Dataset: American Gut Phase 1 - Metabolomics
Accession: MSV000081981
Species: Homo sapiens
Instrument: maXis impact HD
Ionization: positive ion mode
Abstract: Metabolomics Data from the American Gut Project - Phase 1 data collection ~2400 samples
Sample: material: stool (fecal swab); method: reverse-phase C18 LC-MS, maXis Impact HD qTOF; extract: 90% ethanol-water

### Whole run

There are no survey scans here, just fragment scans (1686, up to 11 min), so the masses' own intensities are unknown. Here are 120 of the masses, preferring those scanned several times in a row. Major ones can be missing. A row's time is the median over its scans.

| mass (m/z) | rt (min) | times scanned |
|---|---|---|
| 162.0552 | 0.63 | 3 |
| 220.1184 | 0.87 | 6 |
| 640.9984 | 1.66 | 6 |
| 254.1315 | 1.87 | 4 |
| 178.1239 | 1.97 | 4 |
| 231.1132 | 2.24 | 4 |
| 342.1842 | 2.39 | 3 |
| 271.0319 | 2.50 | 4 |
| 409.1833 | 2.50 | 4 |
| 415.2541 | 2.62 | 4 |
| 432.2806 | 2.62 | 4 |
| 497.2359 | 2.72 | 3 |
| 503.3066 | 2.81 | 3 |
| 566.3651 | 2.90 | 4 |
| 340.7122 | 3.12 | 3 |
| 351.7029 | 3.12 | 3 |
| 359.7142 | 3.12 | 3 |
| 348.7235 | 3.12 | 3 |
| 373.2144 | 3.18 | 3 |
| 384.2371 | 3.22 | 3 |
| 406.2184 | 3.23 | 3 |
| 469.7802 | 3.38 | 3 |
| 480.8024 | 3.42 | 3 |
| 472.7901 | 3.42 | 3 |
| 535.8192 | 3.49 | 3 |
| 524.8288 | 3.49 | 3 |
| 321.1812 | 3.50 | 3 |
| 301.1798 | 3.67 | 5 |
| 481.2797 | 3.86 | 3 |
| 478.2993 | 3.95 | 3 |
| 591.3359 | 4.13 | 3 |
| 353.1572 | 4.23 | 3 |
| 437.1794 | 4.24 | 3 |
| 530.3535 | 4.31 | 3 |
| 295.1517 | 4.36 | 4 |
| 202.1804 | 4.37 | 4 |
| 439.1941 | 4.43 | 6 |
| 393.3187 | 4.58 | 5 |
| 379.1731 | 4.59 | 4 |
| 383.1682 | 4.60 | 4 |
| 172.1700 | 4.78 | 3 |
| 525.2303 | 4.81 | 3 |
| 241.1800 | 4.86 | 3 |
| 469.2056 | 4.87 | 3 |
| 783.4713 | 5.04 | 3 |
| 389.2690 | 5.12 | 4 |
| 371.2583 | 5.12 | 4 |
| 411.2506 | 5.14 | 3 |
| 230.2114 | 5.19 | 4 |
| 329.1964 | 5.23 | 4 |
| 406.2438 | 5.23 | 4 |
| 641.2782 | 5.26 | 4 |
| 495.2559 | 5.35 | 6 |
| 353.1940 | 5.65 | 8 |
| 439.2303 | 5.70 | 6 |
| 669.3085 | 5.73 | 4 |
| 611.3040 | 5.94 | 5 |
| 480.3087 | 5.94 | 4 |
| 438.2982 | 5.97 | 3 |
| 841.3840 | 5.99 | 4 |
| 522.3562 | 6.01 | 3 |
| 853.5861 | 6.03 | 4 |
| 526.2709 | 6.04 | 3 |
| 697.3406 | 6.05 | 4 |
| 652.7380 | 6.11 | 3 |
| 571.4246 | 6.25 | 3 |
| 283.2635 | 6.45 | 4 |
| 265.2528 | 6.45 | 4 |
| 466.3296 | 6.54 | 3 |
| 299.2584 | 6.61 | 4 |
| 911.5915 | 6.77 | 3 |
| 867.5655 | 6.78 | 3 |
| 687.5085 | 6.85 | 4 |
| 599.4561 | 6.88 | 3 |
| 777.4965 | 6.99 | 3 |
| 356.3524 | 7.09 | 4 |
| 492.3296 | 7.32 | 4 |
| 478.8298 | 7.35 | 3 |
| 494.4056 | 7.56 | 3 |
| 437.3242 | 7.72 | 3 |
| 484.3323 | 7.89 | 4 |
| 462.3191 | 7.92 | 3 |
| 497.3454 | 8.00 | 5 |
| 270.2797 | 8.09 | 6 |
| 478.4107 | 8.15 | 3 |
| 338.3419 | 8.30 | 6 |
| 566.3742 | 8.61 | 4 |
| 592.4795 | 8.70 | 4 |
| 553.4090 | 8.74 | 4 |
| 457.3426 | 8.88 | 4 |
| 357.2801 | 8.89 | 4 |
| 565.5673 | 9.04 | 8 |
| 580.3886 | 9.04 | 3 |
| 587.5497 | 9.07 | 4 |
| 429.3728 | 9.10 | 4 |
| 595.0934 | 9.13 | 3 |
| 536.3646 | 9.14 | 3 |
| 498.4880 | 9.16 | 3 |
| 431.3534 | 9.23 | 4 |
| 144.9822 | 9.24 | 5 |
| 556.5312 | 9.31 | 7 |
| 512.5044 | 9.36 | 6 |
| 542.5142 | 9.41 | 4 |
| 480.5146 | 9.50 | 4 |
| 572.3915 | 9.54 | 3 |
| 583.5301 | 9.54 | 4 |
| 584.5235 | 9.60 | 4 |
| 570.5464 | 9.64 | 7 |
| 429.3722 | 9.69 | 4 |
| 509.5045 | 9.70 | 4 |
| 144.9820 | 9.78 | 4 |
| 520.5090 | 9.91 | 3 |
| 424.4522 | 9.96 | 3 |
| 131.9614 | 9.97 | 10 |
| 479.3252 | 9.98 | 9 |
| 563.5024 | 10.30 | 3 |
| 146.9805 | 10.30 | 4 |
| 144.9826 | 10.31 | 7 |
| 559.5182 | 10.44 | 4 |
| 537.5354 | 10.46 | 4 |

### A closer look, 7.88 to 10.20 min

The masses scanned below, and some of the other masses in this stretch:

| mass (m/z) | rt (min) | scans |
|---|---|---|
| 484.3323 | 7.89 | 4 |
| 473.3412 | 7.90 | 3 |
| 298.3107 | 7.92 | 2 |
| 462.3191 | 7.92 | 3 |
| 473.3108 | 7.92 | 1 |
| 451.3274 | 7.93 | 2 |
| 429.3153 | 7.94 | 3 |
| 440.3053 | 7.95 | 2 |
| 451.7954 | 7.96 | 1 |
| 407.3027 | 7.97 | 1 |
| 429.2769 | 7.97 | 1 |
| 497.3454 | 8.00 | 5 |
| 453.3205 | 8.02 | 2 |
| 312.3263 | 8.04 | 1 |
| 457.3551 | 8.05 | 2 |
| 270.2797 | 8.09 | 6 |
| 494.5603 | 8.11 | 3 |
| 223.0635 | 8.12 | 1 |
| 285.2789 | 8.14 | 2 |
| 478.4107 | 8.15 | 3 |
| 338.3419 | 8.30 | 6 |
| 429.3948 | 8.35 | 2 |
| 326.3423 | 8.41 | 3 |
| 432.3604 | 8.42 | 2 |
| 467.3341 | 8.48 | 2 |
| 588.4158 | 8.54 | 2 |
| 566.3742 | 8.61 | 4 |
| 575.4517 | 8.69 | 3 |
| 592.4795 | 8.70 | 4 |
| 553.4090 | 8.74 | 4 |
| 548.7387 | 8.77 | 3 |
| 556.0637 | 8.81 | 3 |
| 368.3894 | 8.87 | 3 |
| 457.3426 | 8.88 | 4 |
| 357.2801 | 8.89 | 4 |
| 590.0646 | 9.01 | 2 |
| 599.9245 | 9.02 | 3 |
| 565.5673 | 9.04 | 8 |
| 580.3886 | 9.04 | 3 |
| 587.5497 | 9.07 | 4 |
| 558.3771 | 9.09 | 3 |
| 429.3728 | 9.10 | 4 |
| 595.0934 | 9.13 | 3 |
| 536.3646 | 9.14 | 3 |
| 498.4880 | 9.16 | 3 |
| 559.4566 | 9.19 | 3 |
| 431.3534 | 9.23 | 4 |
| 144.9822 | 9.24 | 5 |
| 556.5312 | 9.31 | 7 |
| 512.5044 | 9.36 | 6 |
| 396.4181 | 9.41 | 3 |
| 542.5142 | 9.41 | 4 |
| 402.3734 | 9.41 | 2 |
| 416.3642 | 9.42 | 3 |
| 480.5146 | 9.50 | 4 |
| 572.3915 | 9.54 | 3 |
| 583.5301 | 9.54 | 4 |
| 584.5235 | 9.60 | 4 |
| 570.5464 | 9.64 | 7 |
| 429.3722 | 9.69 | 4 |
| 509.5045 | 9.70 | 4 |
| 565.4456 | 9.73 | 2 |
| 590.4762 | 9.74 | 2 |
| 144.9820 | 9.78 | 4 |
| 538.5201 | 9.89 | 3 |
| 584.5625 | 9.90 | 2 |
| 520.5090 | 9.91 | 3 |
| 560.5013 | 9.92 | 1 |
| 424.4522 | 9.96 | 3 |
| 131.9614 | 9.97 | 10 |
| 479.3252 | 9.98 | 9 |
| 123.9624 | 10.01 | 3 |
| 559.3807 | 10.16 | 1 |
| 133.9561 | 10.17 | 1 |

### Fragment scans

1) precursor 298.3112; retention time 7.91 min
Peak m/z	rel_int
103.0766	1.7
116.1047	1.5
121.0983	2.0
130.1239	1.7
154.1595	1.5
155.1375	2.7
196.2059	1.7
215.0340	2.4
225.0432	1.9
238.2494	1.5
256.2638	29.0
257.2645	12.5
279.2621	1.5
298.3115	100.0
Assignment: C19H40NO+; most likely C19H39NO as [M+H]+. No structure assigned. A better scan would help confirm this. (p = 0.79).
Peak formulas, by exact mass: 298.3115 = C19H40NO+ (precursor); 256.2638 = C16H34NO+; 196.2059 = C13H26N+; 154.1595 = C10H20N+

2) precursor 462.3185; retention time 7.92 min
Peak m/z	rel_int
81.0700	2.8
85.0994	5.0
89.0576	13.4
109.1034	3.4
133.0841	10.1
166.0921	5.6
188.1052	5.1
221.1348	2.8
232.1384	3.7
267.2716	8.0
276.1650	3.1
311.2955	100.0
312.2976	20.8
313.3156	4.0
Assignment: Ion formula probably C27H44NO5+. A better scan would help confirm this. (p = 0.81).
Peak formulas, by exact mass: 311.2955 = C20H39O2+
Chance of each structure for C27H40O5 [M+NH4]+: Nummularogenin, CC1CCC2(OC1)OC1CC3C4CCC5CC(O)C(=O)CC5(C)C4CC(=O)C3(C)C1C2C 0.07; CC1CCC2(OC1)OC1CC3C4CCC5CC(O)CCC5(C)C4C(=O)C(=O)C3(C)C1C2C 0.06; Kammogenin, CC1CCC2(OC1)OC1CC3C4CC=C5CC(O)C(O)CC5(C)C4CC(=O)C3(C)C1C2C 0.05; CC1COC2(OC3CC4C5CCC6CC(O)CCC6(C)C5CC(=O)C4(C)C3C2C)C(=O)C1 0.03; something else 0.79

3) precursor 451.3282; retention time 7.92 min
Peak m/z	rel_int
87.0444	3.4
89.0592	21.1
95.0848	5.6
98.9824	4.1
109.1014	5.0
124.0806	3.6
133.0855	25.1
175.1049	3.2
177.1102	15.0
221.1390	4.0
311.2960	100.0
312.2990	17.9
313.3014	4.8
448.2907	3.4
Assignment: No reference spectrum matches. No confident formula. By mass alone: 95.0848 C7H11+, 89.0592 C4H9O2+.

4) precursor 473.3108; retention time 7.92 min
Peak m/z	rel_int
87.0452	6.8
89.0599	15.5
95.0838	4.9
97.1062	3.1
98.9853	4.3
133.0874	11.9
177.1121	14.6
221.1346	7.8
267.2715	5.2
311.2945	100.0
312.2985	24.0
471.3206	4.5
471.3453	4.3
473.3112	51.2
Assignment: Ion formula probably C25H45O8+. A better scan would help confirm this. (p = 0.70).
Peak formulas, by exact mass: 473.3112 = C25H45O8+ (precursor); 311.2945 = C20H39O2+; 177.1121 = C8H17O4+; 89.0599 = C4H9O2+

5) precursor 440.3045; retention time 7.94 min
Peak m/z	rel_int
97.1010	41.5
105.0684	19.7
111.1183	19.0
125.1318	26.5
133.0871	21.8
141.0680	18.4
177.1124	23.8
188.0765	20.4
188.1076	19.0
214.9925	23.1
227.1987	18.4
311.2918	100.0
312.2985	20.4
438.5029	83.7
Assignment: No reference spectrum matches. No confident formula. By mass alone: 125.1318 C9H17+, 97.1010 C7H13+.

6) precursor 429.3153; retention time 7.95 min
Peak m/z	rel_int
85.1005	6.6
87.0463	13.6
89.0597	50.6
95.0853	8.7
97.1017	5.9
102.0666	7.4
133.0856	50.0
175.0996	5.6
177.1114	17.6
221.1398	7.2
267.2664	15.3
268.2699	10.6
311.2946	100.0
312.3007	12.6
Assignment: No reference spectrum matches. No confident formula. By mass alone: 97.1017 C7H13+, 95.0853 C7H11+, 89.0597 C4H9O2+, 85.1005 C6H13+.

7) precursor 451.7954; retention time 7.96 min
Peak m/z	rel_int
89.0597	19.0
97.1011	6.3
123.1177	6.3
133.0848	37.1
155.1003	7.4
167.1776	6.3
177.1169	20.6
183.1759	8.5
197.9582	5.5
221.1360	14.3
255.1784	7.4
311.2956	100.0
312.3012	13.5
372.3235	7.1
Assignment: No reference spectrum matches. No confident formula. By mass alone: 97.1011 C7H13+, 89.0597 C4H9O2+.

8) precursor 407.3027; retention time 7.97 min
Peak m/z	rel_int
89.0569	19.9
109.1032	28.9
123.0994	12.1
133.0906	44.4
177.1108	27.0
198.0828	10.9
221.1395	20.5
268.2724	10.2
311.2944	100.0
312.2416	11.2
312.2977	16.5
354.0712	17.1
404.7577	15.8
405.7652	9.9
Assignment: Ion formula probably C21H43O7+. A better scan would help confirm this. Much of the strong signal is not assigned to this ion.

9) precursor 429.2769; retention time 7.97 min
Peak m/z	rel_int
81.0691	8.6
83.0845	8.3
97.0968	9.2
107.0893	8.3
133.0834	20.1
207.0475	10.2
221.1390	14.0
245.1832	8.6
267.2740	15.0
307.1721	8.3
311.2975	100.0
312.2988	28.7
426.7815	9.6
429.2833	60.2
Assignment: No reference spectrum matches. No confident formula. By mass alone: 83.0845 C6H11+, 81.0691 C6H9+.

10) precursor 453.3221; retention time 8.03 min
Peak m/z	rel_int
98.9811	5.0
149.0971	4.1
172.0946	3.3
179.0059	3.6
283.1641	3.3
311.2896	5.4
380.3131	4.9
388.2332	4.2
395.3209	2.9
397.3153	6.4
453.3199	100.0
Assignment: Ion formula probably C26H45O6+. A better scan would help confirm this.

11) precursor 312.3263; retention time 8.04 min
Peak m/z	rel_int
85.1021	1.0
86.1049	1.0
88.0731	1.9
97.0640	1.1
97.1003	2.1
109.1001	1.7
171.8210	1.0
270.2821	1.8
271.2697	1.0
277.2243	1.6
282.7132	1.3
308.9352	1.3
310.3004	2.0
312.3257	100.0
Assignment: Ion formula probably C20H42NO+.

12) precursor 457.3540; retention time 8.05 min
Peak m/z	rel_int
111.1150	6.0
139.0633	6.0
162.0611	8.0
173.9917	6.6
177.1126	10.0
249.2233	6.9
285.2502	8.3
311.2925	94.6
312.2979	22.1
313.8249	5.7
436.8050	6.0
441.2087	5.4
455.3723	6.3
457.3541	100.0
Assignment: Ion formula probably C26H49O6+. A better scan would help confirm this. (p = 0.88).
Peak formulas, by exact mass: 457.3541 = C26H49O6+ (precursor); 311.2925 = C20H39O2+

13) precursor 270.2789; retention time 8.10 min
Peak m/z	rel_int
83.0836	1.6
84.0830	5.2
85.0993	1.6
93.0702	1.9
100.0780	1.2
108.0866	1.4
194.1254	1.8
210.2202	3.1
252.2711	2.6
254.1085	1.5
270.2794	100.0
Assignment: Ion formula probably C17H36NO+.

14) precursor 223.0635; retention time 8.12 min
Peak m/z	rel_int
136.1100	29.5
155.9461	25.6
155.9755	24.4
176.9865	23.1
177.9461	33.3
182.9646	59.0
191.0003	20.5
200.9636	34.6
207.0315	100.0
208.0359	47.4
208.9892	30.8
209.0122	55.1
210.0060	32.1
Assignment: Likely siloxane background ion. A better scan would help confirm this. (p = 0.93)

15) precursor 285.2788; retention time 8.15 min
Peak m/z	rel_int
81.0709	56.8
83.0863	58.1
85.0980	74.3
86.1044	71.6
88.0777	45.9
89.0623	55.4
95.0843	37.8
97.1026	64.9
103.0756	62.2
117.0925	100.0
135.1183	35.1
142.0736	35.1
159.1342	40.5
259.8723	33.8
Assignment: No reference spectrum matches. No confident formula. By mass alone: 103.0756 C5H11O2+, 83.0863 C6H11+.

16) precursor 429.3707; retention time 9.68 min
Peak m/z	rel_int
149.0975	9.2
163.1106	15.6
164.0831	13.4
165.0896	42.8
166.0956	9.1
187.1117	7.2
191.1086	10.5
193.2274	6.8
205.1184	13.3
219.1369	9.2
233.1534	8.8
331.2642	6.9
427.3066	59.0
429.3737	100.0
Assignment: Ion formula probably C29H49O2+.

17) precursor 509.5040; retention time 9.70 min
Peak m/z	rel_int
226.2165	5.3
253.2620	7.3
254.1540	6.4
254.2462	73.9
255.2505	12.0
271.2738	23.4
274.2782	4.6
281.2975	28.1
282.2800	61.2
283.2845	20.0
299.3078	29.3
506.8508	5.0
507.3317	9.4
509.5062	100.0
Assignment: Ion formula probably C32H65N2O2+. A better scan would help confirm this. (p = 0.77).
Peak formulas, by exact mass: 509.5062 = C32H65N2O2+ (precursor); 282.2800 = C18H36NO+; 271.2738 = C16H35N2O+; 254.2462 = C16H32NO+; 253.2620 = C16H33N2+; 226.2165 = C14H28NO+
Chance of each structure for C32H64N2O2 [M+H]+: N-[2-(tetradecanoylamino)ethyl]hexadecanamide, CCCCCCCCCCCCCCCC(=O)NCCNC(=O)CCCCCCCCCCCCC 0.11; N-[4-(tetradecanoylamino)butyl]tetradecanamide, CCCCCCCCCCCCCC(=O)NCCCCNC(=O)CCCCCCCCCCCCC 0.03; something else 0.86

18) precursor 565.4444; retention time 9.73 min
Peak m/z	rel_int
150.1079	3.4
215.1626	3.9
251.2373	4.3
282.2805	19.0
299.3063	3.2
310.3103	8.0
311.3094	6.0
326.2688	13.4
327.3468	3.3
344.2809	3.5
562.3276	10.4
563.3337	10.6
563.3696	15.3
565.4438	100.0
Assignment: Ion formula probably C32H62NaO6+. This ion alone may not settle the call.

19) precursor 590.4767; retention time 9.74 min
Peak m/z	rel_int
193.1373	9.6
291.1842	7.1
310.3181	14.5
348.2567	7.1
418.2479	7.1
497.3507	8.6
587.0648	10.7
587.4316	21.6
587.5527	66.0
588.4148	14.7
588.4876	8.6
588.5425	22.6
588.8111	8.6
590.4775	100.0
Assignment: Ion formula probably C34H65NNaO5+. This ion alone may not settle the call.

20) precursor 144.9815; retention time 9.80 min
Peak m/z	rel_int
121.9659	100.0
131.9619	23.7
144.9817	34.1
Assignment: Likely inorganic or metal-containing ion. (p = 0.80)

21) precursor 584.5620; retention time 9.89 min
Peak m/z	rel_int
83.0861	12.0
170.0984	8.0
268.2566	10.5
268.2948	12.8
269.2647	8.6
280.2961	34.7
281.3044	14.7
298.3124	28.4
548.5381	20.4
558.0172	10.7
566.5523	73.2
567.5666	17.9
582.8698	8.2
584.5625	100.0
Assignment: C36H74NO4+; most likely C36H73NO4 as [M+H]+. No structure assigned.

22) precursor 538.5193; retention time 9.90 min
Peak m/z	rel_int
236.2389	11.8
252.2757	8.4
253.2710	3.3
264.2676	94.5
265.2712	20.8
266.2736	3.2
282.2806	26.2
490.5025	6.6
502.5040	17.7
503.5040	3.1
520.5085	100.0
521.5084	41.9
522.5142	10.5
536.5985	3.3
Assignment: Cer 18:1;O2/16:0, C34H67NO3, [M+H]+; ceramide by its class-specific fragments.
Peak formulas, by exact mass: 520.5085 = C34H66NO2+; 264.2676 = C18H34N+

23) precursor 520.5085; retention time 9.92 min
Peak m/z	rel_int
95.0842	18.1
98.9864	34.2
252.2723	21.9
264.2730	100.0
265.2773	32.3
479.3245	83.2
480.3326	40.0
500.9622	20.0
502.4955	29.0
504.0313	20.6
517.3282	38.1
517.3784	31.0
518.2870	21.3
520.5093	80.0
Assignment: Appears at about the same time as scan 22, and the two masses fit one molecule, C34H67NO3, as [M+H]+ there and [M+H-H2O]+ here. So this ion is probably C34H66NO2+.

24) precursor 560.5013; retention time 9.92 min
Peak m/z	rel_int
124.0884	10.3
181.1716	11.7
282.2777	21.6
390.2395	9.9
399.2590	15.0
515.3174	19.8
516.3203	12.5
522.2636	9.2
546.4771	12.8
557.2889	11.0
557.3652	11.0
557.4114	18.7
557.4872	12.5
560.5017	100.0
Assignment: Comes out with scan 22, and together they fit one molecule, C34H67NO3, as [M+H]+ there and [M+Na]+ here. Going by this scan only: Ion formula probably C36H66NO3+. A better scan would help confirm this.

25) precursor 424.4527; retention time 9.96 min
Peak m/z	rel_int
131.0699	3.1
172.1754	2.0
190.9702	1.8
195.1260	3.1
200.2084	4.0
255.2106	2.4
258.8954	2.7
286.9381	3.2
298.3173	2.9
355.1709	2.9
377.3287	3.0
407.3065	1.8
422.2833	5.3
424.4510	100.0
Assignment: Ion formula probably C28H58NO+. A better scan would help confirm this.

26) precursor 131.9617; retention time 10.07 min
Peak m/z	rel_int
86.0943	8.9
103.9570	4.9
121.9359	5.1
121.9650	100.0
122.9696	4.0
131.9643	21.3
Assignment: Likely inorganic or metal-containing ion. (p = 0.80)

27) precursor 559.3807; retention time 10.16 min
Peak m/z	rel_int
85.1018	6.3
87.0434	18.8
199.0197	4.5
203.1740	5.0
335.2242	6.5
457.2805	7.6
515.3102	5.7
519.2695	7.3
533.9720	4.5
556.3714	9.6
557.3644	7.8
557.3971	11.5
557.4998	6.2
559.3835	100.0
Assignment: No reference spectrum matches. No confident formula. By mass alone: 87.0434 C4H7O2+, 85.1018 C6H13+.

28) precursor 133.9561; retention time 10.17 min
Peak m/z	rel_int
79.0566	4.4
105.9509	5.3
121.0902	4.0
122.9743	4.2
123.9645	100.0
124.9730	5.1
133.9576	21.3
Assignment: Likely inorganic or metal-containing ion. (p = 0.80)

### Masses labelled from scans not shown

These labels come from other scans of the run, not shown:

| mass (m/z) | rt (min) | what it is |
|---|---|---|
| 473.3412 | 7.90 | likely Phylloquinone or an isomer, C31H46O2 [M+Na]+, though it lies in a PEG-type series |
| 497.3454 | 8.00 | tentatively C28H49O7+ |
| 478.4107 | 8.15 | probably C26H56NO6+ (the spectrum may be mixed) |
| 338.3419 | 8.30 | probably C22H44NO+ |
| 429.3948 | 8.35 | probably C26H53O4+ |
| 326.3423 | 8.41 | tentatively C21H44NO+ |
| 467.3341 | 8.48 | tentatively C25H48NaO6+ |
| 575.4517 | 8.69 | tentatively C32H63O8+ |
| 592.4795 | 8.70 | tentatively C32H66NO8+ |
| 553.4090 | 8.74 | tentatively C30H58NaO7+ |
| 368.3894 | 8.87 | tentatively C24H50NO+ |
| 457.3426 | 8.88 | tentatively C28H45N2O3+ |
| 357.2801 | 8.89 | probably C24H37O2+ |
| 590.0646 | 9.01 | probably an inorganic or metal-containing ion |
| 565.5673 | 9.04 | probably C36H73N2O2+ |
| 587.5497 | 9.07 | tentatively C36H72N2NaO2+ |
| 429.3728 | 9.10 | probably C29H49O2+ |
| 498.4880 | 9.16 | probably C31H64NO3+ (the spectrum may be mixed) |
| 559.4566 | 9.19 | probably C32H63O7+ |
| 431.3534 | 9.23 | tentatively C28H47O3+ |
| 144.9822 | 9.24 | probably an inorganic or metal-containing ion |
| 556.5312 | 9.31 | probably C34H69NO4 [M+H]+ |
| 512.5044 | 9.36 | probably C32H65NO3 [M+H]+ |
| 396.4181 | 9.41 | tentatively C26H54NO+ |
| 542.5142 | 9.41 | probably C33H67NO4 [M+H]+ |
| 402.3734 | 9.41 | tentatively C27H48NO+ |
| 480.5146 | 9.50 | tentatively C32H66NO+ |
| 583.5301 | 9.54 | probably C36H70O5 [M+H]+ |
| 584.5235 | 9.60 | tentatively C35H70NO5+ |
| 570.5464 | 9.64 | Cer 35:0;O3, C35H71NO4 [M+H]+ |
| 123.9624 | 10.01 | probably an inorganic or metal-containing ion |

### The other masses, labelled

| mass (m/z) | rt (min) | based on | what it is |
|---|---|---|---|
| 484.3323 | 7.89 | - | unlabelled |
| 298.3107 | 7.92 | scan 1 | probably C19H39NO [M+H]+ |
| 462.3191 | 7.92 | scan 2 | tentatively C27H44NO5+ |
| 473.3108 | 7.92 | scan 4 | tentatively C25H45O8+ |
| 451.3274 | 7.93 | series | probably a PEG-type polymer or detergent, in a series 44.026 Da apart in neutral mass |
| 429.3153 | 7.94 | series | probably a PEG-type polymer or detergent, in a series 44.026 Da apart in neutral mass |
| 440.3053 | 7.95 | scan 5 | unlabelled |
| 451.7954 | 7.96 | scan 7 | unlabelled |
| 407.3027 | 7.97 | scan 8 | tentatively C21H43O7+ (the spectrum may be mixed), in a PEG-type series, so probably a contaminant |
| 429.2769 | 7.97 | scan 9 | unlabelled |
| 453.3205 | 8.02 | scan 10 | tentatively C26H45O6+ |
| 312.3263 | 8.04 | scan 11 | tentatively C20H42NO+ |
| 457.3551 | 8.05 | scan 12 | tentatively C26H49O6+ |
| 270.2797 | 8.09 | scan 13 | tentatively C17H36NO+ |
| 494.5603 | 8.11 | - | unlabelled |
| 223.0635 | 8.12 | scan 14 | probably a siloxane background ion |
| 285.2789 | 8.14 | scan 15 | unlabelled |
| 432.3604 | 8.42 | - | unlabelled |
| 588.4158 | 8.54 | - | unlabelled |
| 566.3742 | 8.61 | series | probably a PEG-type polymer or detergent, in a series 44.026 Da apart in neutral mass |
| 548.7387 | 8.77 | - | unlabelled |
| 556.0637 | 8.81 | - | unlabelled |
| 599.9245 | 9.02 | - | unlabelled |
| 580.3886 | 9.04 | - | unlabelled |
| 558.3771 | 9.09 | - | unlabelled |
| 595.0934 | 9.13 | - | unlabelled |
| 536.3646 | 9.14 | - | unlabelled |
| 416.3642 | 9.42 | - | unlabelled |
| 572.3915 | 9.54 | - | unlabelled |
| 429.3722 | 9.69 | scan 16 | tentatively C29H49O2+ |
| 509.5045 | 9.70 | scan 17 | tentatively C32H65N2O2+ |
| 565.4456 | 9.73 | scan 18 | tentatively C32H62NaO6+ |
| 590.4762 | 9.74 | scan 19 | tentatively C34H65NNaO5+ |
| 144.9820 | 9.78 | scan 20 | probably an inorganic or metal-containing ion |
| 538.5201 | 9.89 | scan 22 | Cer 18:1;O2/16:0, C34H67NO3 [M+H]+ |
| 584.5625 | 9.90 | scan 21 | probably C36H73NO4 [M+H]+ |
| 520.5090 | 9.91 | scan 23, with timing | probably [M+H-H2O]+ of the molecule that gives 538.5201 (Cer 18:1;O2/16:0) |
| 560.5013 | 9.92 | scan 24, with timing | tentatively C36H66NO3+, though it may just be [M+Na]+ of the molecule that gives 538.5201 (Cer 18:1;O2/16:0) |
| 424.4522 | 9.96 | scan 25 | tentatively C28H58NO+ |
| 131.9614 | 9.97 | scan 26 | probably an inorganic or metal-containing ion |
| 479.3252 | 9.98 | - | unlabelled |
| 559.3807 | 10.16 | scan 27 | unlabelled |
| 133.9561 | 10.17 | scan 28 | probably an inorganic or metal-containing ion |

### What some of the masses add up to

- At 9.89 min, 2 masses probably come from one molecule, Cer 18:1;O2/16:0 (C34H67NO3): 538.5201 [M+H]+ and 520.5090 [M+H-H2O]+.